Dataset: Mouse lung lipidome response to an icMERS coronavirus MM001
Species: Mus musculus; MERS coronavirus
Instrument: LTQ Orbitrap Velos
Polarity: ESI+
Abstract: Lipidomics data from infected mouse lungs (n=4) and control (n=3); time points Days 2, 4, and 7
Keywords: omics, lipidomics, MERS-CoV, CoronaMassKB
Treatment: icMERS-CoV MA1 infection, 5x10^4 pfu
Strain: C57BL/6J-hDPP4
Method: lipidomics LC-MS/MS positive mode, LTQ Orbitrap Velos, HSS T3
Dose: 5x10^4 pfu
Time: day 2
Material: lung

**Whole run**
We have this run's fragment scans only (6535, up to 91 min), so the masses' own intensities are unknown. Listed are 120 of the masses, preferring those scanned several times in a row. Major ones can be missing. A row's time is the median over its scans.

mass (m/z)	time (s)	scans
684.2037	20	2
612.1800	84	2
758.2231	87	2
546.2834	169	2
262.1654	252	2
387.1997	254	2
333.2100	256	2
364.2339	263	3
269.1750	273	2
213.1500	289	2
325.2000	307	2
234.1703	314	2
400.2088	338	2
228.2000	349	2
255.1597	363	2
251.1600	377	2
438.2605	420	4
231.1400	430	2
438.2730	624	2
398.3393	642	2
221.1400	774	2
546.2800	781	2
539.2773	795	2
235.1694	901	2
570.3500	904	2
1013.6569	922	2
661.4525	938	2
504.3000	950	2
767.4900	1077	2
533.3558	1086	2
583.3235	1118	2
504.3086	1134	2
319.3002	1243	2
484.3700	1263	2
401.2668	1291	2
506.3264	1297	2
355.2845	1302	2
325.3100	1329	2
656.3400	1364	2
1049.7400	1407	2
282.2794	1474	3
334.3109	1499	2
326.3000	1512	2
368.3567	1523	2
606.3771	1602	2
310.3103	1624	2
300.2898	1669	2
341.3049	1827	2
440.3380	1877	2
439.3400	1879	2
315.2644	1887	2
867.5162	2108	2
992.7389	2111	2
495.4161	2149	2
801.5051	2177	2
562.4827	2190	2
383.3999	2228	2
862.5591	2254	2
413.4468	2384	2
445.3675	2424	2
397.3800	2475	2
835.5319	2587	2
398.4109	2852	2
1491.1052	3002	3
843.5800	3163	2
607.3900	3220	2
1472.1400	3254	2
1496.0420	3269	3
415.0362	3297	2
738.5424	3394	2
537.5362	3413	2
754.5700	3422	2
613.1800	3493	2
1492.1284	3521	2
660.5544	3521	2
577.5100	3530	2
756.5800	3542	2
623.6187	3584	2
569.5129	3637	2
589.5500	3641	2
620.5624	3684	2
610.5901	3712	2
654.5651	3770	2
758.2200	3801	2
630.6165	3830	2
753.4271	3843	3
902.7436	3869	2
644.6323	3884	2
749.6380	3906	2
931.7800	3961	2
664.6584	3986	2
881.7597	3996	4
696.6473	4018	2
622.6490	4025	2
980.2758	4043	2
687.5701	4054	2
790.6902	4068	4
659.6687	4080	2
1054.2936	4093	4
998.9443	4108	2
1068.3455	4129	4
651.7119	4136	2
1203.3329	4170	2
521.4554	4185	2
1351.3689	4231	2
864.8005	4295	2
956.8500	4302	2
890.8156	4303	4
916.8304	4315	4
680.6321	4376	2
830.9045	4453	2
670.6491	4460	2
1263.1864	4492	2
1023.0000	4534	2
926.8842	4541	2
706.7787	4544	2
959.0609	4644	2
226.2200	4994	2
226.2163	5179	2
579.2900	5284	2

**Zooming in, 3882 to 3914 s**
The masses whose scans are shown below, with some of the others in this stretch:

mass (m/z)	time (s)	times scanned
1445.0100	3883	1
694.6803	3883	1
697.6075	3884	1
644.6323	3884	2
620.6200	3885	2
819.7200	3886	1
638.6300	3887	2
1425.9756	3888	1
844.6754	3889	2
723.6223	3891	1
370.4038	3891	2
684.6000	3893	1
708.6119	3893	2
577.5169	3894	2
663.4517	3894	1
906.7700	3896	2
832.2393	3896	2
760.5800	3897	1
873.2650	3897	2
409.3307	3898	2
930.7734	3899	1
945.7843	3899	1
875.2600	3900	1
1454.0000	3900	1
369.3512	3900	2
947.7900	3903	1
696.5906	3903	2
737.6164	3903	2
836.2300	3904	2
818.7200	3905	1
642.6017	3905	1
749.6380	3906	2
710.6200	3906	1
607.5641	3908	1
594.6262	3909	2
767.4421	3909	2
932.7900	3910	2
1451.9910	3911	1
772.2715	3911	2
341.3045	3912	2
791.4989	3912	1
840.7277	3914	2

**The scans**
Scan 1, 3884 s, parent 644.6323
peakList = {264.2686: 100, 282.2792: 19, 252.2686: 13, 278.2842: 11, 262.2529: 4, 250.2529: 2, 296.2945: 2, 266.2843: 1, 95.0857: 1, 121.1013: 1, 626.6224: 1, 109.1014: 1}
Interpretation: Lipid: Cer 18:1;O2/25:1 (C43H83NO3, [M+H-H2O]+).
Fragment ions:
  m/z 282.2792 C18H36NO+
  m/z 278.2842 C19H36N+
  m/z 264.2686 C18H34N+
  m/z 252.2686 C17H34N+

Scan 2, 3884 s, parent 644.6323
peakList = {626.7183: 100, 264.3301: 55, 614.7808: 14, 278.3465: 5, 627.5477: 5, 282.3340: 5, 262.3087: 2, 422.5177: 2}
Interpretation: The ion is C43H82NO2+. A better scan would help confirm this. Some main peaks are unassigned, so the spectrum may be mixed.

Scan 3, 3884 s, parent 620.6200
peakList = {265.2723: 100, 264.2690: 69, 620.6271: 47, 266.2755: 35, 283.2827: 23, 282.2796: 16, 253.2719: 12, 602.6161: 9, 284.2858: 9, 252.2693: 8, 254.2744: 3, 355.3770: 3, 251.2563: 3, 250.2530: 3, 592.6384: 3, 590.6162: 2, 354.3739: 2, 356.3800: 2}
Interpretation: Ion formula probably C41H80NO2+. The selected precursor is its M+2 isotope peak.

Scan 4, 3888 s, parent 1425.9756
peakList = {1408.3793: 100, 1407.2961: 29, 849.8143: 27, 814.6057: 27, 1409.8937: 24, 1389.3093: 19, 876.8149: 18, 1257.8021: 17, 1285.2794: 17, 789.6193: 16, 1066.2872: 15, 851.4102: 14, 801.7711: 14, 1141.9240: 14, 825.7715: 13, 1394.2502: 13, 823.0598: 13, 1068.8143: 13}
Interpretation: Ion formula probably C79H143O17P2+. This ion alone may not settle the call. Some main peaks are unassigned, so the spectrum may be mixed.

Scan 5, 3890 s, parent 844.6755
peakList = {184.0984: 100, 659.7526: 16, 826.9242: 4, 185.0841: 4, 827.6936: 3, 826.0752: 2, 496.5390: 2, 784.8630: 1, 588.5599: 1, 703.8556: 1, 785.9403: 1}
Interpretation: Ion formula probably C48H95NO8P+.
Fragment ions:
  m/z 184.0984 C9H14NO3+

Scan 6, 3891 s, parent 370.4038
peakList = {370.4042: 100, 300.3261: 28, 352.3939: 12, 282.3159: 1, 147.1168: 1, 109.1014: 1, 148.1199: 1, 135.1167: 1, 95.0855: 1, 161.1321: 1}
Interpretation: The ion is C24H52NO+.
Fragment ions:
  m/z 370.4042 C24H52NO+ precursor
  m/z 352.3939 C24H50N+ loss of H2O
  m/z 300.3261 C19H42NO+ loss of C5H10
  m/z 282.3159 C19H40N+ loss of C5H12O

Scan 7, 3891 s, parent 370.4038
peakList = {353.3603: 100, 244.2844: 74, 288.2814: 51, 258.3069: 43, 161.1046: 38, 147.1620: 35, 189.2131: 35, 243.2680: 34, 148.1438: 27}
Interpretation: The ion is C24H52NO+. A better scan would help confirm this.

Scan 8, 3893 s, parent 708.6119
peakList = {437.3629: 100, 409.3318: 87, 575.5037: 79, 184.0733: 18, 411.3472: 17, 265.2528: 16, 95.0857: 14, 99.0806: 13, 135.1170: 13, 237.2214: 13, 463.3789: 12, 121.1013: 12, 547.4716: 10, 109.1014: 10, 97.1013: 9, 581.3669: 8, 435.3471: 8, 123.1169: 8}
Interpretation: [M+NH4]+ of TG 40:2, C43H78O6 (rule-based lipid annotation). Only the total of carbons and double bonds is known.
Fragment ions:
  m/z 575.5037 C37H67O4+ loss of C6H15NO2
  m/z 547.4716 C35H63O4+ loss of C8H19NO2
  m/z 463.3789 C29H51O4+
  m/z 437.3629 C27H49O4+
  m/z 435.3471 C27H47O4+
  m/z 411.3472 C25H47O4+
  m/z 409.3318 C25H45O4+
  m/z 265.2528 C18H33O+
  m/z 237.2214 C16H29O+
  m/z 135.1170 C10H15+
  m/z 123.1169 C9H15+
  m/z 121.1013 C9H13+
  m/z 109.1014 C8H13+
  m/z 99.0806 C6H11O+
  m/z 97.1013 C7H13+
  m/z 95.0857 C7H11+

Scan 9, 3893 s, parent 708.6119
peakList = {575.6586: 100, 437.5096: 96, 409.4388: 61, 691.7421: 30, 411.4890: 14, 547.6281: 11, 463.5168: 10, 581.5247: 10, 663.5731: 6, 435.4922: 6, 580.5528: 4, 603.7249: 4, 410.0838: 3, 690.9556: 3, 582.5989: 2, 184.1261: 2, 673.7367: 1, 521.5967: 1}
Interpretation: The ion is C43H82NO6+. A better scan would help confirm this.

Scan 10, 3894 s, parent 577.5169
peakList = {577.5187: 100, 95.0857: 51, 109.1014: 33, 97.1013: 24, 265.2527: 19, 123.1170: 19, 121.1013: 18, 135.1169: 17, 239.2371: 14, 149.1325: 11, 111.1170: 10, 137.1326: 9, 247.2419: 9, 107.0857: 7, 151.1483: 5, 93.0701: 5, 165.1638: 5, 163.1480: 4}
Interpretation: The ion is C37H69O4+. Class: Glycerolipids.
Fragment ions:
  m/z 577.5187 C37H69O4+ precursor
  m/z 265.2527 C18H33O+
  m/z 247.2419 C18H31+
  m/z 239.2371 C16H31O+
  m/z 165.1638 C12H21+
  m/z 163.1480 C12H19+
  m/z 151.1483 C11H19+
  m/z 149.1325 C11H17+
  m/z 137.1326 C10H17+
  m/z 135.1169 C10H15+
  m/z 123.1170 C9H15+
  m/z 121.1013 C9H13+
  m/z 111.1170 C8H15+
  m/z 109.1014 C8H13+
  m/z 107.0857 C8H11+
  m/z 97.1013 C7H13+
  m/z 95.0857 C7H11+
  m/z 93.0701 C7H9+

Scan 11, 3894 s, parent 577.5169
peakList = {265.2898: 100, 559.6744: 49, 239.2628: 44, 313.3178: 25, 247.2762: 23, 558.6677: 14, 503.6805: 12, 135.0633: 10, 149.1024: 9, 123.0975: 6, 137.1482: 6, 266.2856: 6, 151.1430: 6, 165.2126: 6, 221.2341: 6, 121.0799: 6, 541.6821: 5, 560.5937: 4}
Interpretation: The ion is C37H69O4+. A better scan would help confirm this.

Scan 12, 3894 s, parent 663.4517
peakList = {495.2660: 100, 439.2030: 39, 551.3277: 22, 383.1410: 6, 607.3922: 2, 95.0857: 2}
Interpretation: C42H63O4P, seen as [M+H]+. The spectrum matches Tris(2,4-di-tert-butylphenyl)phosphate, CC(C)(C)c1ccc(OP(=O)(Oc2ccc(C(C)(C)C)cc2C(C)(C)C)Oc2ccc(C(C)(C)C)cc2C(C)(C)C)c(C(C)(C)C)c1 (MSI level 2). Belongs to Organic phosphoric acids and derivatives.
Fragment ions:
  m/z 607.3922 C38H56O4P+ loss of C4H8
  m/z 551.3277 C34H48O4P+ loss of C8H16
  m/z 495.2660 C30H40O4P+ loss of C12H24
  m/z 439.2030 C26H32O4P+
  m/z 383.1410 C22H24O4P+

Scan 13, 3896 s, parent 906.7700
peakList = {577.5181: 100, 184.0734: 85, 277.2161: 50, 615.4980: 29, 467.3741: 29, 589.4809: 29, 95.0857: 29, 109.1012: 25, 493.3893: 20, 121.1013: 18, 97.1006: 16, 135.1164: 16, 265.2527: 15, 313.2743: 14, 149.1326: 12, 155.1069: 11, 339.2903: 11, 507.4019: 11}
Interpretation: By mass alone: 149.1326 C11H17+, 121.1013 C9H13+, 109.1012 C8H13+, 97.1006 C7H13+, 95.0857 C7H11+. No confident formula. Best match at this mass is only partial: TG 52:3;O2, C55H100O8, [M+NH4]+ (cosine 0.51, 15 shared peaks).

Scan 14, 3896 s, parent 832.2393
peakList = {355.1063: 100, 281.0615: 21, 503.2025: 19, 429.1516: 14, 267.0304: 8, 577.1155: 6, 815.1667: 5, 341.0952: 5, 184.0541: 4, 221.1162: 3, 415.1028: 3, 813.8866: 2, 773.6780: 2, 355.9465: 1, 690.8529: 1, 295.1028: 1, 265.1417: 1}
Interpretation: Reads as siloxane background ion. A better scan would help confirm this.

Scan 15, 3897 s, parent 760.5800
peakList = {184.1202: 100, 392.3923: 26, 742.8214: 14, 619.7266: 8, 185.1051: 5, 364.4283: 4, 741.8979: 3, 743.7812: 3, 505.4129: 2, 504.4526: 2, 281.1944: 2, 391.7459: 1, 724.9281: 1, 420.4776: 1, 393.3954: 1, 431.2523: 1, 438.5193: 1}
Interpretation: Ion formula probably C42H83NO8P+. A better scan would help confirm this. Some main peaks are unassigned, so the spectrum may be mixed.

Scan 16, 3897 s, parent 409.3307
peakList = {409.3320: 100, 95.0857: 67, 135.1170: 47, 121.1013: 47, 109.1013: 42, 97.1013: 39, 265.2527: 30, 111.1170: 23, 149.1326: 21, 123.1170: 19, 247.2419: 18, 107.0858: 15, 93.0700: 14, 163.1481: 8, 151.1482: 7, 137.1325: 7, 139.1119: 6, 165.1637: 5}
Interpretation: Ion formula probably C25H45O4+.
Fragment ions:
  m/z 409.3320 C25H45O4+ precursor
  m/z 265.2527 C18H33O+ loss of C7H12O3
  m/z 247.2419 C18H31+ loss of C7H14O4
  m/z 165.1637 C12H21+
  m/z 163.1481 C12H19+
  m/z 151.1482 C11H19+
  m/z 149.1326 C11H17+
  m/z 139.1119 C9H15O+
  m/z 137.1325 C10H17+
  m/z 135.1170 C10H15+
  m/z 123.1170 C9H15+
  m/z 121.1013 C9H13+
  m/z 111.1170 C8H15+
  m/z 109.1013 C8H13+
  m/z 107.0858 C8H11+
  m/z 97.1013 C7H13+
  m/z 95.0857 C7H11+
  m/z 93.0700 C7H9+

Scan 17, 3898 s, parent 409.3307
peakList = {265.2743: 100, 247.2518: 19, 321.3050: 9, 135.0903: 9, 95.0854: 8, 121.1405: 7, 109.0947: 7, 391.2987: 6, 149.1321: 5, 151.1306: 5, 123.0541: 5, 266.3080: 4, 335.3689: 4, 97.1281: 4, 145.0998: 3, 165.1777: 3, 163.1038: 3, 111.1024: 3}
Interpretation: The ion is C25H45O4+. A better scan would help confirm this.

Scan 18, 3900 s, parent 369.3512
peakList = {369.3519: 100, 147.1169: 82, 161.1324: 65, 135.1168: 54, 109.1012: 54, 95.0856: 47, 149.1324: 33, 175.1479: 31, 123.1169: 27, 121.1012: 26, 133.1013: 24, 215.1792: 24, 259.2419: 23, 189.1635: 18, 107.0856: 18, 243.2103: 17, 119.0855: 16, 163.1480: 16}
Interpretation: The ion is C27H45+. Class: Steroids and steroid derivatives.
Fragment ions:
  m/z 369.3519 C27H45+ precursor
  m/z 259.2419 C19H31+ loss of C8H14
  m/z 243.2103 C18H27+ loss of C9H18
  m/z 215.1792 C16H23+ loss of C11H22
  m/z 189.1635 C14H21+ loss of C13H24
  m/z 175.1479 C13H19+ loss of C14H26
  m/z 163.1480 C12H19+
  m/z 161.1324 C12H17+
  m/z 149.1324 C11H17+
  m/z 147.1169 C11H15+
  m/z 135.1168 C10H15+
  m/z 133.1013 C10H13+
  m/z 123.1169 C9H15+
  m/z 121.1012 C9H13+
  m/z 119.0855 C9H11+
  m/z 109.1012 C8H13+
  m/z 107.0856 C8H11+
  m/z 95.0856 C7H11+

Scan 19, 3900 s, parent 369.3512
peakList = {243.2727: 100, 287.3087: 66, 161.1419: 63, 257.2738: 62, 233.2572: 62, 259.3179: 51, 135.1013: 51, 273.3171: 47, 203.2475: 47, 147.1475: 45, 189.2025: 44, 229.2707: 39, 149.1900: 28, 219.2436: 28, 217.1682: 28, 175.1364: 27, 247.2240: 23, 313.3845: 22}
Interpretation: The ion is C27H45+. A better scan would help confirm this. Some main peaks are unassigned, so the spectrum may be mixed.

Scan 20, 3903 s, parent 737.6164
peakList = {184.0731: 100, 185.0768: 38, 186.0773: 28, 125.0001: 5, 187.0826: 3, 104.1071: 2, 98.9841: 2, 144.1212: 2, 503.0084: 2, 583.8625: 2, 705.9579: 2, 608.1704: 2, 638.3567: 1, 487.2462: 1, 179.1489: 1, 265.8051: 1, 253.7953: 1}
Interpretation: Tentatively the lipid PC O-32:0 (C40H82NO7P, [M+NH4]+).
Fragment ions:
  m/z 184.0731 C5H15NO4P+
  m/z 125.0001 C2H6O4P+

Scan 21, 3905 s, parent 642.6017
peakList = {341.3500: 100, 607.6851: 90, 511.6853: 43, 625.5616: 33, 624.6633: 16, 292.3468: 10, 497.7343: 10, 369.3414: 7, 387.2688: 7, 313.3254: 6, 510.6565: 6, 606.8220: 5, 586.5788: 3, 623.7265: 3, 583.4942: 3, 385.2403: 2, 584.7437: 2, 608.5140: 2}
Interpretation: Ion formula probably C39H80NO5+. Some main peaks are unassigned, so the spectrum may be mixed.

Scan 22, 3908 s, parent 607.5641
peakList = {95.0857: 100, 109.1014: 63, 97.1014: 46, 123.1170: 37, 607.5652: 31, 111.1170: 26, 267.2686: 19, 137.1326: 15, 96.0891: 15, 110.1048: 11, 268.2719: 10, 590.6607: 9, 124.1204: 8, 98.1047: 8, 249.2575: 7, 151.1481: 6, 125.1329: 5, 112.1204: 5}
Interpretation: The ion is C39H75O4+. Class: Glycerolipids.
Fragment ions:
  m/z 607.5652 C39H75O4+ precursor
  m/z 267.2686 C18H35O+
  m/z 249.2575 C18H33+
  m/z 151.1481 C11H19+
  m/z 137.1326 C10H17+
  m/z 125.1329 C9H17+
  m/z 123.1170 C9H15+
  m/z 111.1170 C8H15+
  m/z 109.1014 C8H13+
  m/z 97.1014 C7H13+
  m/z 95.0857 C7H11+

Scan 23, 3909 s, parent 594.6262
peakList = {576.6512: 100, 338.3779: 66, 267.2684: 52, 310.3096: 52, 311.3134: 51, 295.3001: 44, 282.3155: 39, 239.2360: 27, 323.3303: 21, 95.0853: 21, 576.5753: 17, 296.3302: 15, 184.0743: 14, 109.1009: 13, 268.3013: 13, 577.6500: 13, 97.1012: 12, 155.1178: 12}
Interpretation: By mass alone: 97.1012 C7H13+, 95.0853 C7H11+. No confident formula. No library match.

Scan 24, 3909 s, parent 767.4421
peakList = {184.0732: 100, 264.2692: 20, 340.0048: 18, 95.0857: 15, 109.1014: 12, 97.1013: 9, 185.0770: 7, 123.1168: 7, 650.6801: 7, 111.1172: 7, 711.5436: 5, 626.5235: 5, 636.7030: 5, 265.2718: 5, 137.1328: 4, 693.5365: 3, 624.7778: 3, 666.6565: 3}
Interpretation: By mass alone: 123.1168 C9H15+, 111.1172 C8H15+, 109.1014 C8H13+, 97.1013 C7H13+, 95.0857 C7H11+. No confident formula. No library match.

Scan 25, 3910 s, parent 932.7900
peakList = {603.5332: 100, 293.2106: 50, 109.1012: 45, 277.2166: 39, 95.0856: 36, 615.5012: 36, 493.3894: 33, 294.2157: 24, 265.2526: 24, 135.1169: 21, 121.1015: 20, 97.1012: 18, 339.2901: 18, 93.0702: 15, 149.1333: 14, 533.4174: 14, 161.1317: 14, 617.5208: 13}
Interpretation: Likely formula C57H102O8 ([M+NH4]+, ion C57H106NO8+). Class: Glycerolipids.
Fragment ions:
  m/z 615.5012 C39H67O5+
  m/z 603.5332 C39H71O4+
  m/z 533.4174 C33H57O5+
  m/z 493.3894 C30H53O5+
  m/z 339.2901 C21H39O3+
  m/z 293.2106 C18H29O3+
  m/z 277.2166 C18H29O2+
  m/z 265.2526 C18H33O+
  m/z 161.1317 C12H17+
  m/z 149.1333 C11H17+
  m/z 135.1169 C10H15+
  m/z 121.1015 C9H13+
  m/z 109.1012 C8H13+
  m/z 97.1012 C7H13+
  m/z 95.0856 C7H11+
  m/z 93.0702 C7H9+

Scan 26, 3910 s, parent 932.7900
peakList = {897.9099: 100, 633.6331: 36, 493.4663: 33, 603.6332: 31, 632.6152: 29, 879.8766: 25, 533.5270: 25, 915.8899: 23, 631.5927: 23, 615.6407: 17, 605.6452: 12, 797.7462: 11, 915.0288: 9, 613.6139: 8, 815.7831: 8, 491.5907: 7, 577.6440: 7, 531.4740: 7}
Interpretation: Ion formula probably C57H106NO8+. A better scan would help confirm this.
Fragment ions:
  m/z 815.7831 C54H103O4+ loss of C3H3NO4
  m/z 633.6331 C46H81+
  m/z 631.5927 C38H79O6+
  m/z 615.6407 C43H83O+
  m/z 613.6139 C39H81O4+
  m/z 533.5270 C36H69O2+
  m/z 531.4740 C35H63O3+

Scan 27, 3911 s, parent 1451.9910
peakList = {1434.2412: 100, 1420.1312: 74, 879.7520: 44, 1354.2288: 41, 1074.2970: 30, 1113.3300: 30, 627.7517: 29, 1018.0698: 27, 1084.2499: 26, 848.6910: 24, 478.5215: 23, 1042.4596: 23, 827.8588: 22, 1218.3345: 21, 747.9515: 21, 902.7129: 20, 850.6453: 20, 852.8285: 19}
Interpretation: Ion formula probably C81H145O17P2+. This ion alone may not settle the call. Some main peaks are unassigned, so the spectrum may be mixed.

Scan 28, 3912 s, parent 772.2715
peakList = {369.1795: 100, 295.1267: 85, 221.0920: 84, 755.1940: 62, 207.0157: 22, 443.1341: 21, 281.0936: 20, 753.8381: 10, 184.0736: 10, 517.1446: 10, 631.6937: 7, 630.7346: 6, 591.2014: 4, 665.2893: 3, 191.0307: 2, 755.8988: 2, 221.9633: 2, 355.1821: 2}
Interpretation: Reads as siloxane background ion. A better scan would help confirm this.

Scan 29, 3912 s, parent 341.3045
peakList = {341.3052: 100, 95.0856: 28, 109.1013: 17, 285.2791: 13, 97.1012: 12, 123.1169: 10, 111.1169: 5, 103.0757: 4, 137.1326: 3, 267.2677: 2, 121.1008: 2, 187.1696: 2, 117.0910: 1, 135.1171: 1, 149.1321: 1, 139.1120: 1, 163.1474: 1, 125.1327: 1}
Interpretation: Likely formula C21H40O3 ([M+H]+, ion C21H41O3+).
Fragment ions:
  m/z 341.3052 C21H41O3+ precursor
  m/z 285.2791 C18H37O2+ loss of C3H4O
  m/z 267.2677 C18H35O+ loss of C3H6O2
  m/z 187.1696 C11H23O2+ loss of C10H18O
  m/z 163.1474 C12H19+
  m/z 149.1321 C11H17+
  m/z 139.1120 C9H15O+
  m/z 137.1326 C10H17+
  m/z 135.1171 C10H15+
  m/z 125.1327 C9H17+
  m/z 123.1169 C9H15+
  m/z 121.1008 C9H13+
  m/z 117.0910 C6H13O2+
  m/z 111.1169 C8H15+
  m/z 109.1013 C8H13+
  m/z 103.0757 C5H11O2+
  m/z 97.1012 C7H13+
  m/z 95.0856 C7H11+

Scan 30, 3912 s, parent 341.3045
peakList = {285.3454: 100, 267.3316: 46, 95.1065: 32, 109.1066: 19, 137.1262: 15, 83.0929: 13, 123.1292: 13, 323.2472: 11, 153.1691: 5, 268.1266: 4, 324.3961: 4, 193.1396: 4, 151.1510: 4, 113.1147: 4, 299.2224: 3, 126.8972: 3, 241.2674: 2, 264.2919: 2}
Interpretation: Ion formula probably C21H41O3+. A better scan would help confirm this.

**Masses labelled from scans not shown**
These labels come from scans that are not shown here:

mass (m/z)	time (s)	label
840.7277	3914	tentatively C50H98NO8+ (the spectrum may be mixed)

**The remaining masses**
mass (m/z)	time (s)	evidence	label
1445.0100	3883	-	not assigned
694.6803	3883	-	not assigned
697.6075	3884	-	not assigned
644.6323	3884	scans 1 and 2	Cer 18:1;O2/25:1, C43H83NO3 [M+H-H2O]+
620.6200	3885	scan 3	perhaps an isotope peak of C41H80NO2+
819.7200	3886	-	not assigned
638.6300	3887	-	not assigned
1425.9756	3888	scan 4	tentatively C79H143O17P2+ (the spectrum may be mixed)
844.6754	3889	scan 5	tentatively C48H95NO8P+
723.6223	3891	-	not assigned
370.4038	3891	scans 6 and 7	C24H52NO+
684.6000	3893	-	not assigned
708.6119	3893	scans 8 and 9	TG 40:2, C43H78O6 [M+NH4]+
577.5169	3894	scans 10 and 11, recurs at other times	C37H69O4+ (perhaps background, or a peak's tail)
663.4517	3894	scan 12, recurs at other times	putatively Tris(2,4-di-tert-butylphenyl)phosphate, C42H63O4P [M+H]+, usually a lab contaminant (perhaps background, or a peak's tail)
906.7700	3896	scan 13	not assigned
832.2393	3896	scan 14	probably a siloxane background ion
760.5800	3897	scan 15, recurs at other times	tentatively C42H83NO8P+ (the spectrum may be mixed) (perhaps background, or a peak's tail)
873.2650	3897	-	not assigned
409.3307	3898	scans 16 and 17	tentatively C25H45O4+
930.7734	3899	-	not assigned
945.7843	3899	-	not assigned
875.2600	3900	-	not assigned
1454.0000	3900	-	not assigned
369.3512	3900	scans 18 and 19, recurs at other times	C27H45+ (perhaps background, or a peak's tail)
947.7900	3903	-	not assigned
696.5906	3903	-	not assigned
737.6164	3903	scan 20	tentatively PC O-32:0, C40H82NO7P [M+NH4]+
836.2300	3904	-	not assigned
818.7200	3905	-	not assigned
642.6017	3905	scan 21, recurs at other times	tentatively C39H80NO5+ (the spectrum may be mixed) (perhaps background, or a peak's tail)
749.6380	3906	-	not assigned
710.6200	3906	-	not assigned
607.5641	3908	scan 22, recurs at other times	C39H75O4+ (perhaps background, or a peak's tail)
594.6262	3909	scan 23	not assigned
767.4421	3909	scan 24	not assigned
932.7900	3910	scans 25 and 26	probably C57H102O8 [M+NH4]+
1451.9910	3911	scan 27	tentatively C81H145O17P2+ (the spectrum may be mixed)
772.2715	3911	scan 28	probably a siloxane background ion
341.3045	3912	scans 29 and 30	probably C21H40O3 [M+H]+
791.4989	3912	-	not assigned